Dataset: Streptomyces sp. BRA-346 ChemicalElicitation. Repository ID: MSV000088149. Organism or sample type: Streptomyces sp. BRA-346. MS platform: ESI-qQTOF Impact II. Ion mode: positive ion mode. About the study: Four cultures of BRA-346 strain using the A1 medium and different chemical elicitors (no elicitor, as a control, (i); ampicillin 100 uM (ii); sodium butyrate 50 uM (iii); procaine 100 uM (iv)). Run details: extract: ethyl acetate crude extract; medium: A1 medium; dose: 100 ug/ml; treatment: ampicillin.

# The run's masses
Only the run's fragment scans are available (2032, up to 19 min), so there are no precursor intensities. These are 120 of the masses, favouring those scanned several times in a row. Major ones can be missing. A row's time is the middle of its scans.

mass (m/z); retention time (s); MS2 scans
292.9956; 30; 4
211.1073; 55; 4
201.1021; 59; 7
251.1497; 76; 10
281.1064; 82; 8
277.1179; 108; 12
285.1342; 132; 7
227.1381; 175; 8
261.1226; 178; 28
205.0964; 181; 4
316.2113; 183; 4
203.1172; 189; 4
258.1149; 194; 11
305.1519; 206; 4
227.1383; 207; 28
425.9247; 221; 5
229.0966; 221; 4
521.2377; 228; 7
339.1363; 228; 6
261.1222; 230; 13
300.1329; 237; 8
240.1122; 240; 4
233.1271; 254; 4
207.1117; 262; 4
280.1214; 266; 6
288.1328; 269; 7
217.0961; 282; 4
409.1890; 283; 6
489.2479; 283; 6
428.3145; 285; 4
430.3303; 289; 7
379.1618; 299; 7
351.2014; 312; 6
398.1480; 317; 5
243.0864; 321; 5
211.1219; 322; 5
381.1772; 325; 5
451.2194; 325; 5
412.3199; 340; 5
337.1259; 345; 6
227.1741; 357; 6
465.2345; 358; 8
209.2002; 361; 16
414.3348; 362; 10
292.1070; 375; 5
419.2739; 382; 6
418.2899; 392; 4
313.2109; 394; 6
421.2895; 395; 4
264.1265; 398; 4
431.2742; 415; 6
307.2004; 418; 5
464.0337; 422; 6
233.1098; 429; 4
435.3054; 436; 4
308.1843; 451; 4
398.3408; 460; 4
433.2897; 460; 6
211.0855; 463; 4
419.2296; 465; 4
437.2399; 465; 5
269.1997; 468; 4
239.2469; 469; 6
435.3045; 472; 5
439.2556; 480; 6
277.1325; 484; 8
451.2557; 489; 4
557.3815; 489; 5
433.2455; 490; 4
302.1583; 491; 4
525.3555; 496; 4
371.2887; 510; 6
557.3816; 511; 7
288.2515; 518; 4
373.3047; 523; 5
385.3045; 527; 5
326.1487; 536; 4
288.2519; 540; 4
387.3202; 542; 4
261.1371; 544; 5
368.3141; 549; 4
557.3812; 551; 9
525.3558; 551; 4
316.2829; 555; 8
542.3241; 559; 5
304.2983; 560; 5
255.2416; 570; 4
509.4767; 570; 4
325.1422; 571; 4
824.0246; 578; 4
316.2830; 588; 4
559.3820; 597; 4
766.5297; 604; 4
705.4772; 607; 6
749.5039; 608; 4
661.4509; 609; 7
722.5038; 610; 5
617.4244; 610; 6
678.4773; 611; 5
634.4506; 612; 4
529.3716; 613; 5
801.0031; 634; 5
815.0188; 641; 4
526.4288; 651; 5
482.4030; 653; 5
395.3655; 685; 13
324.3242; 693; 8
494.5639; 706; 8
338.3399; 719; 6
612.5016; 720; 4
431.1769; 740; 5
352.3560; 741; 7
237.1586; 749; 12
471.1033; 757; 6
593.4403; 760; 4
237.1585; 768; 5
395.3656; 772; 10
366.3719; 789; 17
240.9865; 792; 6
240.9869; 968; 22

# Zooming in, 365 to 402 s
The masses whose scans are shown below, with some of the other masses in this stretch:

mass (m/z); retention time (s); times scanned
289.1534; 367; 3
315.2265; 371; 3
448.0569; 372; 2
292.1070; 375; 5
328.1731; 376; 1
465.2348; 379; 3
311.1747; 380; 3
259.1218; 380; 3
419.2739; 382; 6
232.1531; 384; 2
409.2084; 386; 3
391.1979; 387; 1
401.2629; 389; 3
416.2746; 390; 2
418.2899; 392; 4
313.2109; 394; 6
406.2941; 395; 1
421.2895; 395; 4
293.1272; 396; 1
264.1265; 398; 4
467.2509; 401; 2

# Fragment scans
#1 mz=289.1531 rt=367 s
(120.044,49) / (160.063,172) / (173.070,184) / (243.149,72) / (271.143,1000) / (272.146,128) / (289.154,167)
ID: Likely formula C16H20N2O3 ([M+H]+, ion C16H21N2O3+). (p = 0.99). Likely class: Diazanaphthalenes.
Candidates for C16H20N2O3 [M+H]+, with the chance of each: O=C(O)CCCCCCCc1nc(=O)c2ccccc2[nH]1 (in silico) (14%); not listed (86%)
Peak formulas, by exact mass: 120.044 C7H6NO+ (loss of C9H15NO2); 160.063 C9H8N2O+•; 173.070 C10H9N2O+ (loss of C6H12O2); 243.149 C15H19N2O+ (loss of CH2O2); 271.143 C16H19N2O2+ (loss of H2O); 289.154 precursor

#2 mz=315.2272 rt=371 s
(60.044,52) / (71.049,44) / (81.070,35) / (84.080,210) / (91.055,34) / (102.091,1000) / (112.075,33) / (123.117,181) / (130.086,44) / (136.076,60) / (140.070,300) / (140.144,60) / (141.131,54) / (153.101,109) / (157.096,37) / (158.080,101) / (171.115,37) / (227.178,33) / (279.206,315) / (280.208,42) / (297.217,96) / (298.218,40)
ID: Likely formula C16H30N2O4 ([M+H]+, ion C16H31N2O4+). (p = 0.98). Likely class: Carboxylic acids and derivatives.
Peak formulas, by exact mass: 60.044 C2H6NO+; 71.049 C4H7O+; 84.080 C5H10N+; 102.091 C5H12NO+; 123.117 C9H15+ (loss of C7H16N2O4); 130.086 C6H12NO2+ (loss of C10H19NO2); 140.070 C7H10NO2+ (loss of C9H21NO2); 153.101 C8H13N2O+ (loss of C8H18O3); 158.080 C7H12NO3+ (loss of C9H19NO); 279.206 C16H27N2O2+ (loss of 2 H2O); 297.217 C16H29N2O3+ (loss of H2O)

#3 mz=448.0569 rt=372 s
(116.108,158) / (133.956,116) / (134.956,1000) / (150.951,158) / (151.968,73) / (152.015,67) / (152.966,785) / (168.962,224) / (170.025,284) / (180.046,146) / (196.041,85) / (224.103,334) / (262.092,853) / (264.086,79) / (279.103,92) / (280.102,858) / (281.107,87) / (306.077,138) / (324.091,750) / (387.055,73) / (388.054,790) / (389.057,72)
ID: Reads as iron adduct ion (FeC12H26NO11S+). (p = 0.56)

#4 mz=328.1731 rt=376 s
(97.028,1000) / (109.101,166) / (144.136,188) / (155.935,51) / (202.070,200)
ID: Best ion formula, uncertain: C16H26NO6+. (p = 0.52).
Peak formulas, by exact mass: 97.028 C5H5O2+; 109.101 C8H13+; 202.070 C8H12NO5+ (loss of C8H14O)

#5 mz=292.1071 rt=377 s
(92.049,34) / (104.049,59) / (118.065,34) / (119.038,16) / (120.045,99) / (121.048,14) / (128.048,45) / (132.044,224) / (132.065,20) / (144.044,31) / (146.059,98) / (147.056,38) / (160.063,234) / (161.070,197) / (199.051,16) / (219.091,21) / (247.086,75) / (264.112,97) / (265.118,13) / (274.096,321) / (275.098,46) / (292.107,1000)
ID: Likely formula C17H13N3O2 ([M+H]+, ion C17H14N3O2+). (p = 0.99).
Candidates for C17H13N3O2 [M+H]+, with the chance of each: O=C1Nc2ccccc2C1Cc1nc2ccccc2c(=O)[nH]1 (in silico) (13%); O=c1c2ccccc2nc2n1C1Nc3ccccc3C1(O)C2 (8%); not listed (79%)
Peak formulas, by exact mass: 92.049 C6H6N+; 104.049 C7H6N+ (loss of C10H8N2O2); 118.065 C8H8N+ (loss of C9H6N2O2); 120.045 C7H6NO+ (loss of C10H8N2O); 128.048 C9H6N+ (loss of C8H8N2O2); 132.044 C8H6NO+ (loss of C9H8N2O); 144.044 C9H6NO+ (loss of C8H8N2O); 146.059 C9H8NO+ (loss of C8H6N2O); 160.063 C9H8N2O+•; 161.070 C9H9N2O+ (loss of C8H5NO); 219.091 C15H11N2+ (loss of C2H3NO2); 247.086 C16H11N2O+ (loss of CH3NO); 264.112 C16H14N3O+ (loss of CO); 274.096 C17H12N3O+ (loss of H2O); 292.107 precursor

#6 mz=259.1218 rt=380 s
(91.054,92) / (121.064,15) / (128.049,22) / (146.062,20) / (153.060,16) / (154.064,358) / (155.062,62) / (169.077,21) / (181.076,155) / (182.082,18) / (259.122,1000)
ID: Neutral losses: C6H6 to 181.076. Small ions: 128.049 C9H6N+, 91.054 C7H7+.

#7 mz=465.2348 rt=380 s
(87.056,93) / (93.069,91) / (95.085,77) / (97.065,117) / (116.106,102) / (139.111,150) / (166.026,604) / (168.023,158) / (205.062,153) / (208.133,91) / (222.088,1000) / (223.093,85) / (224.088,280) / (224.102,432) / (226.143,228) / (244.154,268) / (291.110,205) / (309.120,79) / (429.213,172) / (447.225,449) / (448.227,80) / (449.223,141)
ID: Neutral losses: H2O to 447.225, 2 H2O to 429.213. Small ions: 139.111 C9H15O+, 116.106 C6H14NO+, 97.065 C6H9O+, 95.085 C7H11+, 93.069 C7H9+, 87.056 C3H7N2O+.

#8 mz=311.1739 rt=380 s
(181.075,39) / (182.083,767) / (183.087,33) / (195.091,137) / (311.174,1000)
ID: Likely formula C19H22N2O2 ([M+H]+, ion C19H23N2O2+). (p = 0.98).
Candidates for C19H22N2O2 [M+H]+, with the chance of each: O=C(O)CCCCCCCc1nccc2c1[nH]c1ccccc12 (in silico) (17%); not listed (83%)
Peak formulas, by exact mass: 181.075 C12H9N2+ (loss of C7H14O2); 182.083 C12H10N2+•; 195.091 C13H11N2+ (loss of C6H12O2); 311.174 precursor

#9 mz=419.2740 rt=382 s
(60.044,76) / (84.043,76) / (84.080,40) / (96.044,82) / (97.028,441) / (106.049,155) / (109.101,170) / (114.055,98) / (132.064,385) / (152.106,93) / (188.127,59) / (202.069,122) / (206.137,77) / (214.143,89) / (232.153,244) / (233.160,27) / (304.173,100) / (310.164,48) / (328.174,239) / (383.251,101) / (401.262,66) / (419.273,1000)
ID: Likely formula C20H38N2O7 ([M+H]+, ion C20H39N2O7+). (p = 0.87).
Peak formulas, by exact mass: 60.044 C2H6NO+; 84.043 C4H6NO+; 84.080 C5H10N+; 96.044 C5H6NO+; 97.028 C5H5O2+; 106.049 C3H8NO3+; 109.101 C8H13+; 114.055 C5H8NO2+; 132.064 C5H10NO3+; 152.106 C9H14NO+; 188.127 C9H18NO3+; 214.143 C11H20NO3+; 232.153 C11H22NO4+ (loss of C9H17NO3); 304.173 C14H26NO6+ (loss of C6H13NO); 383.251 C20H35N2O5+ (loss of 2 H2O); 401.262 C20H37N2O6+ (loss of H2O); 419.273 precursor

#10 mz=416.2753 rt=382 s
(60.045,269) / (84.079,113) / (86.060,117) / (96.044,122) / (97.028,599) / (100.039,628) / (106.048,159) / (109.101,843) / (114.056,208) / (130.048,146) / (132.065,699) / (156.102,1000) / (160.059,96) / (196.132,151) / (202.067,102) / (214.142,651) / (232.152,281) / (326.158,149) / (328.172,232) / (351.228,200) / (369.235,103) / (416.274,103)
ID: Small ions: 156.102 C8H14NO2+, 132.065 C5H10NO3+, 130.048 C5H8NO3+, 109.101 C8H13+, 100.039 C4H6NO2+, 97.028 C5H5O2+, 96.044 C5H6NO+, 86.060 C4H8NO+, 60.045 C2H6NO+.

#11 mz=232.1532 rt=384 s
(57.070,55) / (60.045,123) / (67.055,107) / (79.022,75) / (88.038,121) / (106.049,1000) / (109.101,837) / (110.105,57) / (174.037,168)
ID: Composition C11H22NO4+; not identified further. (p = 1.00).
Peak formulas, by exact mass: 57.070 C4H9+ (loss of C7H13NO4); 60.045 C2H6NO+ (loss of C9H16O3); 88.038 C3H6NO2+ (loss of C8H16O2); 106.049 C3H8NO3+ (loss of C8H14O); 109.101 C8H13+ (loss of C3H9NO4)

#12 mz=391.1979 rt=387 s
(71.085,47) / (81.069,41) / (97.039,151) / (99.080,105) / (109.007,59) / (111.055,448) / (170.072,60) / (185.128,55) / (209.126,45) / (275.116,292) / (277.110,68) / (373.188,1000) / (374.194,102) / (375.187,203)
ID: Neutral losses: H2O to 373.188. Small ions: 111.055 C5H7N2O+, 99.080 C6H11O+, 97.039 C4H5N2O+.

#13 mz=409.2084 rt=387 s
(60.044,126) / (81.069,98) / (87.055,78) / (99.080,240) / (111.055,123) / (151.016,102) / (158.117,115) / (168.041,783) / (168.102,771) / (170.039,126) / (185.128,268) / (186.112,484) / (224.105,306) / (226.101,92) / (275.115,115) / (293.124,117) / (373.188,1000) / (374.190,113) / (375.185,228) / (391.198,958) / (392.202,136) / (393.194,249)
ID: Neutral losses: H2O to 391.198, 2 H2O to 373.188. Small ions: 168.102 C9H14NO2+, 158.117 C8H16NO2+, 111.055 C5H7N2O+, 99.080 C6H11O+, 87.055 C3H7N2O+, 81.069 C6H9+, 60.044 C2H6NO+.

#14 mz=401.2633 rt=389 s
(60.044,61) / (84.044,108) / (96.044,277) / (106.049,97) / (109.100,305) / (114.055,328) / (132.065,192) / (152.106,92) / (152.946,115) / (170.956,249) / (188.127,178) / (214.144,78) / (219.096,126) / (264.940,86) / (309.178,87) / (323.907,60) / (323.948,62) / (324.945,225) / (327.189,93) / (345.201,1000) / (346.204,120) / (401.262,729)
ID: Likely formula C20H36N2O6 ([M+H]+, ion C20H37N2O6+). This scan alone may not settle the call. (p = 0.78).
Candidates for C20H36N2O6 [M+H]+, with the chance of each: C=C(C)CC(NC(=O)C(CO)NC(=O)CCCCC(C)C)C(O)C1(CO)CO1 (in silico) (13%); not listed (87%)
Peak formulas, by exact mass: 60.044 C2H6NO+; 84.044 C4H6NO+; 96.044 C5H6NO+; 106.049 C3H8NO3+; 109.100 C8H13+; 114.055 C5H8NO2+; 132.065 C5H10NO3+; 152.106 C9H14NO+; 188.127 C9H18NO3+; 219.096 C8H15N2O5+ (loss of C12H22O); 327.189 C16H27N2O5+ (loss of C4H10O); 345.201 C16H29N2O6+ (loss of C4H8); 401.262 precursor

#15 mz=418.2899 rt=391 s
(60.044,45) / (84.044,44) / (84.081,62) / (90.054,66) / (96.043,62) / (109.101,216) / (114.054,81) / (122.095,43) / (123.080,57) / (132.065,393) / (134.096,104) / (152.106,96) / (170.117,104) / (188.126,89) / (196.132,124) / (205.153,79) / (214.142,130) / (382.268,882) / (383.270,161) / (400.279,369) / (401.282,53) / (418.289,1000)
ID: Appears at about the same time as scan 14, and together they fit one molecule, C20H36N2O6, as [M+H]+ there and [M+NH4]+ here. That would make the ion C20H40N3O6+.
Peak formulas, by exact mass: 60.044 C2H6NO+; 84.044 C4H6NO+; 84.081 C5H10N+; 90.054 C3H8NO2+; 96.043 C5H6NO+; 109.101 C8H13+; 114.054 C5H8NO2+; 122.095 C8H12N+; 123.080 C8H11O+; 132.065 C5H10NO3+; 134.096 C9H12N+; 152.106 C9H14NO+; 170.117 C9H16NO2+; 188.126 C9H18NO3+; 196.132 C11H18NO2+; 205.153 C9H21N2O3+; 214.142 C11H20NO3+; 382.268 C20H36N3O4+ (loss of 2 H2O); 400.279 C20H38N3O5+ (loss of H2O); 418.289 precursor

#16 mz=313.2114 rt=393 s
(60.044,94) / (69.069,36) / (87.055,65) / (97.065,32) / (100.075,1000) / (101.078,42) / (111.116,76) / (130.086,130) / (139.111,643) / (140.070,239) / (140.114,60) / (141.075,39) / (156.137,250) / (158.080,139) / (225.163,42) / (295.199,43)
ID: Composition C16H29N2O4+; not identified further. (p = 0.99).
Peak formulas, by exact mass: 60.044 C2H6NO+; 87.055 C3H7N2O+; 100.075 C5H10NO+; 111.116 C8H15+; 130.086 C6H12NO2+ (loss of C10H17NO2); 139.111 C9H15O+ (loss of C7H14N2O3); 140.070 C7H10NO2+ (loss of C9H19NO2); 156.137 C9H18NO+ (loss of C7H11NO3); 158.080 C7H12NO3+ (loss of C9H17NO); 295.199 C16H27N2O3+ (loss of H2O)

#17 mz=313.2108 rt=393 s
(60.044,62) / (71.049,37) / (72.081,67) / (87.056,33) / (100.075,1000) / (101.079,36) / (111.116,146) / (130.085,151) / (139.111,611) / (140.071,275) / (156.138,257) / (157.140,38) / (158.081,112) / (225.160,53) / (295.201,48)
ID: Composition C16H29N2O4+; not identified further. (p = 0.99).
Peak formulas, by exact mass: 60.044 C2H6NO+; 72.081 C4H10N+; 100.075 C5H10NO+; 111.116 C8H15+; 130.085 C6H12NO2+ (loss of C10H17NO2); 139.111 C9H15O+ (loss of C7H14N2O3); 140.071 C7H10NO2+ (loss of C9H19NO2); 156.138 C9H18NO+ (loss of C7H11NO3); 158.081 C7H12NO3+ (loss of C9H17NO); 295.201 C16H27N2O3+ (loss of H2O)

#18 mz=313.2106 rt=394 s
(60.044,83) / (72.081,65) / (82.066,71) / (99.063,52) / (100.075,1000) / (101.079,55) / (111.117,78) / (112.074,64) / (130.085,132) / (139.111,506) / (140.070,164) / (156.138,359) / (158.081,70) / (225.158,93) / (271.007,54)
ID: Composition C16H29N2O4+; not identified further. (p = 0.99).
Peak formulas, by exact mass: 60.044 C2H6NO+; 100.075 C5H10NO+; 111.117 C8H15+; 130.085 C6H12NO2+ (loss of C10H17NO2); 139.111 C9H15O+ (loss of C7H14N2O3); 140.070 C7H10NO2+ (loss of C9H19NO2); 156.138 C9H18NO+ (loss of C7H11NO3); 158.081 C7H12NO3+ (loss of C9H17NO); 225.158 C12H21N2O2+ (loss of C4H8O2)

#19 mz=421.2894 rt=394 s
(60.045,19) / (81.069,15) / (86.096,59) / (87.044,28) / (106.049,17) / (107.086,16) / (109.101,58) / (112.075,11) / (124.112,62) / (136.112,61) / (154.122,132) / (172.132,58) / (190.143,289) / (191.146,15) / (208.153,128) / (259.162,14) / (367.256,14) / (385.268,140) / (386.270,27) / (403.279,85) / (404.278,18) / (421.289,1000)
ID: Best ion formula, uncertain: C20H41N2O7+. (p = 0.51).
Peak formulas, by exact mass: 60.045 C2H6NO+; 81.069 C6H9+; 86.096 C5H12N+; 87.044 C4H7O2+; 106.049 C3H8NO3+; 107.086 C8H11+; 109.101 C8H13+; 124.112 C8H14N+; 136.112 C9H14N+; 154.122 C9H16NO+; 172.132 C9H18NO2+; 190.143 C9H20NO3+; 208.153 C9H22NO4+; 367.256 C20H35N2O4+ (loss of 3 H2O); 385.268 C20H37N2O5+ (loss of 2 H2O); 403.279 C20H39N2O6+ (loss of H2O); 421.289 precursor

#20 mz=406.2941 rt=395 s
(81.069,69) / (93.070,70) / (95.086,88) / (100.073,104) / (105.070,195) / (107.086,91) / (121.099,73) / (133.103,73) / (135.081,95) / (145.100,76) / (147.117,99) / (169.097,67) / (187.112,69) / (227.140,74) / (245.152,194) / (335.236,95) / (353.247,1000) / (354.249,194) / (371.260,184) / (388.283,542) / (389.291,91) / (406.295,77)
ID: Composition C24H40NO4+; not identified further. (p = 1.00). Likely class: Steroids and steroid derivatives.
Peak formulas, by exact mass: 81.069 C6H9+; 93.070 C7H9+; 105.070 C8H9+; 107.086 C8H11+; 135.081 C9H11O+; 145.100 C11H13+; 147.117 C11H15+; 187.112 C13H15O+; 245.152 C16H21O2+ (loss of C8H19NO2); 335.236 C24H31O+; 353.247 C24H33O2+ (loss of 2 H2O + NH3); 388.283 C24H38NO3+ (loss of H2O); 406.295 precursor

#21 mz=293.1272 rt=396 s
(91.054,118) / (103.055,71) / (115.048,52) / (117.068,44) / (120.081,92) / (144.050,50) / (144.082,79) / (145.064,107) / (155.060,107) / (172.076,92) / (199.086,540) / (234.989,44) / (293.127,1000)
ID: Likely formula C18H16N2O2 ([M+H]+, ion C18H17N2O2+). This scan alone may not settle the call. (p = 0.91).
Peak formulas, by exact mass: 91.054 C7H7+; 117.068 C9H9+ (loss of C9H8N2O2); 120.081 C8H10N+ (loss of C10H7NO2); 145.064 C10H9O+ (loss of C8H8N2O); 155.060 C10H7N2+ (loss of C8H10O2); 172.076 C11H10NO+ (loss of C7H7NO); 199.086 C12H11N2O+ (loss of C6H6O); 293.127 precursor

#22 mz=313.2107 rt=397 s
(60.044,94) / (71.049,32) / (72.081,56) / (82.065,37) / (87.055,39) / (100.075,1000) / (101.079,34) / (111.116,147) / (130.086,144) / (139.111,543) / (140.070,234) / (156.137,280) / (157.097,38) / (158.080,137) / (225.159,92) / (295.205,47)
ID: Composition C16H29N2O4+; not identified further. (p = 0.99).
Peak formulas, by exact mass: 60.044 C2H6NO+; 72.081 C4H10N+; 100.075 C5H10NO+; 111.116 C8H15+; 130.086 C6H12NO2+ (loss of C10H17NO2); 139.111 C9H15O+ (loss of C7H14N2O3); 140.070 C7H10NO2+ (loss of C9H19NO2); 156.137 C9H18NO+ (loss of C7H11NO3); 158.080 C7H12NO3+ (loss of C9H17NO); 225.159 C12H21N2O2+ (loss of C4H8O2)

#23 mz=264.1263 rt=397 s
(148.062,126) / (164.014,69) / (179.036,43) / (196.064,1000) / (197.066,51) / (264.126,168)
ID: Likely formula C12H17N5S ([M+H]+, ion C12H18N5S+). (p = 0.99). Likely class: Imidazopyrimidines.
Candidates for C12H17N5S [M+H]+, with the chance of each: CSc1nc(NCC=C(C)C)c2ncn(C)c2n1 (48%); CSc1nc(NCC=C(C)C)c2c(ncn2C)n1 (5%); CSc1nc(NCC=C(C)C)c2n[nH]c(C)c2n1 (3%); CSc1nc(NCC=C(C)C)c2[nH]c(C)nc2n1 (in silico) (3%); not listed (41%)
Peak formulas, by exact mass: 148.062 C6H6N5+ (loss of C6H12S); 196.064 C7H10N5S+ (loss of C5H8); 264.126 precursor

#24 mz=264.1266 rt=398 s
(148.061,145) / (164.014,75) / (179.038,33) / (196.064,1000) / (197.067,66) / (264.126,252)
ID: Likely formula C12H17N5S ([M+H]+, ion C12H18N5S+). (p = 0.99). Likely class: Imidazopyrimidines.
Candidates for C12H17N5S [M+H]+, with the chance of each: CSc1nc(NCC=C(C)C)c2ncn(C)c2n1 (48%); CSc1nc(NCC=C(C)C)c2c(ncn2C)n1 (5%); CSc1nc(NCC=C(C)C)c2n[nH]c(C)c2n1 (3%); CSc1nc(NCC=C(C)C)c2[nH]c(C)nc2n1 (in silico) (3%); not listed (41%)
Peak formulas, by exact mass: 148.061 C6H6N5+ (loss of C6H12S); 196.064 C7H10N5S+ (loss of C5H8); 264.126 precursor

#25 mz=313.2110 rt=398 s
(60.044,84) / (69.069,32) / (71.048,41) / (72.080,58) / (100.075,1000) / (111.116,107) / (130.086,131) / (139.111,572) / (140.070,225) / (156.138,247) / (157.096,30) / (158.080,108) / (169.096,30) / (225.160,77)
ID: Composition C16H29N2O4+; not identified further. (p = 0.99).
Peak formulas, by exact mass: 60.044 C2H6NO+; 71.048 C4H7O+; 72.080 C4H10N+; 100.075 C5H10NO+; 111.116 C8H15+; 130.086 C6H12NO2+ (loss of C10H17NO2); 139.111 C9H15O+ (loss of C7H14N2O3); 140.070 C7H10NO2+ (loss of C9H19NO2); 156.138 C9H18NO+ (loss of C7H11NO3); 158.080 C7H12NO3+ (loss of C9H17NO)

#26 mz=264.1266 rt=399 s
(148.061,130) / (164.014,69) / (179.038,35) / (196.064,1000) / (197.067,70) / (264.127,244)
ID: Likely formula C12H17N5S ([M+H]+, ion C12H18N5S+). (p = 0.99). Likely class: Imidazopyrimidines.
Candidates for C12H17N5S [M+H]+, with the chance of each: CSc1nc(NCC=C(C)C)c2ncn(C)c2n1 (48%); CSc1nc(NCC=C(C)C)c2c(ncn2C)n1 (5%); CSc1nc(NCC=C(C)C)c2n[nH]c(C)c2n1 (3%); CSc1nc(NCC=C(C)C)c2[nH]c(C)nc2n1 (in silico) (3%); not listed (41%)
Peak formulas, by exact mass: 148.061 C6H6N5+ (loss of C6H12S); 196.064 C7H10N5S+ (loss of C5H8); 264.127 precursor

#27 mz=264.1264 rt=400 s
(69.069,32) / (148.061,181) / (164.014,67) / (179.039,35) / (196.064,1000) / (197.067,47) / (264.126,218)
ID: Likely formula C12H17N5S ([M+H]+, ion C12H18N5S+). (p = 0.99).
Candidates for C12H17N5S [M+H]+, with the chance of each: CSc1nc(NCC=C(C)C)c2ncn(C)c2n1 (48%); CSc1nc(NCC=C(C)C)c2c(ncn2C)n1 (5%); CSc1nc(NCC=C(C)C)c2n[nH]c(C)c2n1 (3%); CSc1nc(NCC=C(C)C)c2[nH]c(C)nc2n1 (in silico) (3%); not listed (41%)
Peak formulas, by exact mass: 148.061 C6H6N5+ (loss of C6H12S); 196.064 C7H10N5S+ (loss of C5H8); 264.126 precursor

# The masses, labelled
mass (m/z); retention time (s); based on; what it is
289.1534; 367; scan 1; probably C16H20N2O3 [M+H]+
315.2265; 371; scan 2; probably C16H30N2O4 [M+H]+
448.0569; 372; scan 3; probably an iron adduct ion
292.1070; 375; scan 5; probably C17H13N3O2 [M+H]+
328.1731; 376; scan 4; tentatively C16H26NO6+
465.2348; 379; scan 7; no label
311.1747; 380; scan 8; probably C19H22N2O2 [M+H]+
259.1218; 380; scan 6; no label
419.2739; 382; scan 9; probably C20H38N2O7 [M+H]+
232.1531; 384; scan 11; C11H22NO4+
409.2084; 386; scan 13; no label
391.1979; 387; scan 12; no label
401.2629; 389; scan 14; probably C20H36N2O6 [M+H]+
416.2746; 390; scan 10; no label
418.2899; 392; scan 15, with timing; probably [M+NH4]+ of the molecule that gives 401.2629 (C20H36N2O6)
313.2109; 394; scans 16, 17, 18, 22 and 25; C16H29N2O4+
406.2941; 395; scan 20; C24H40NO4+
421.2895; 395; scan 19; tentatively C20H41N2O7+
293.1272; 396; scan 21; probably C18H16N2O2 [M+H]+
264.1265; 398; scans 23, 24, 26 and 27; probably C12H17N5S [M+H]+
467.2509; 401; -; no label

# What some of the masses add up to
- At 389 s, 2 masses probably come from one molecule, C20H36N2O6: 401.2629 [M+H]+ and 418.2899 [M+NH4]+.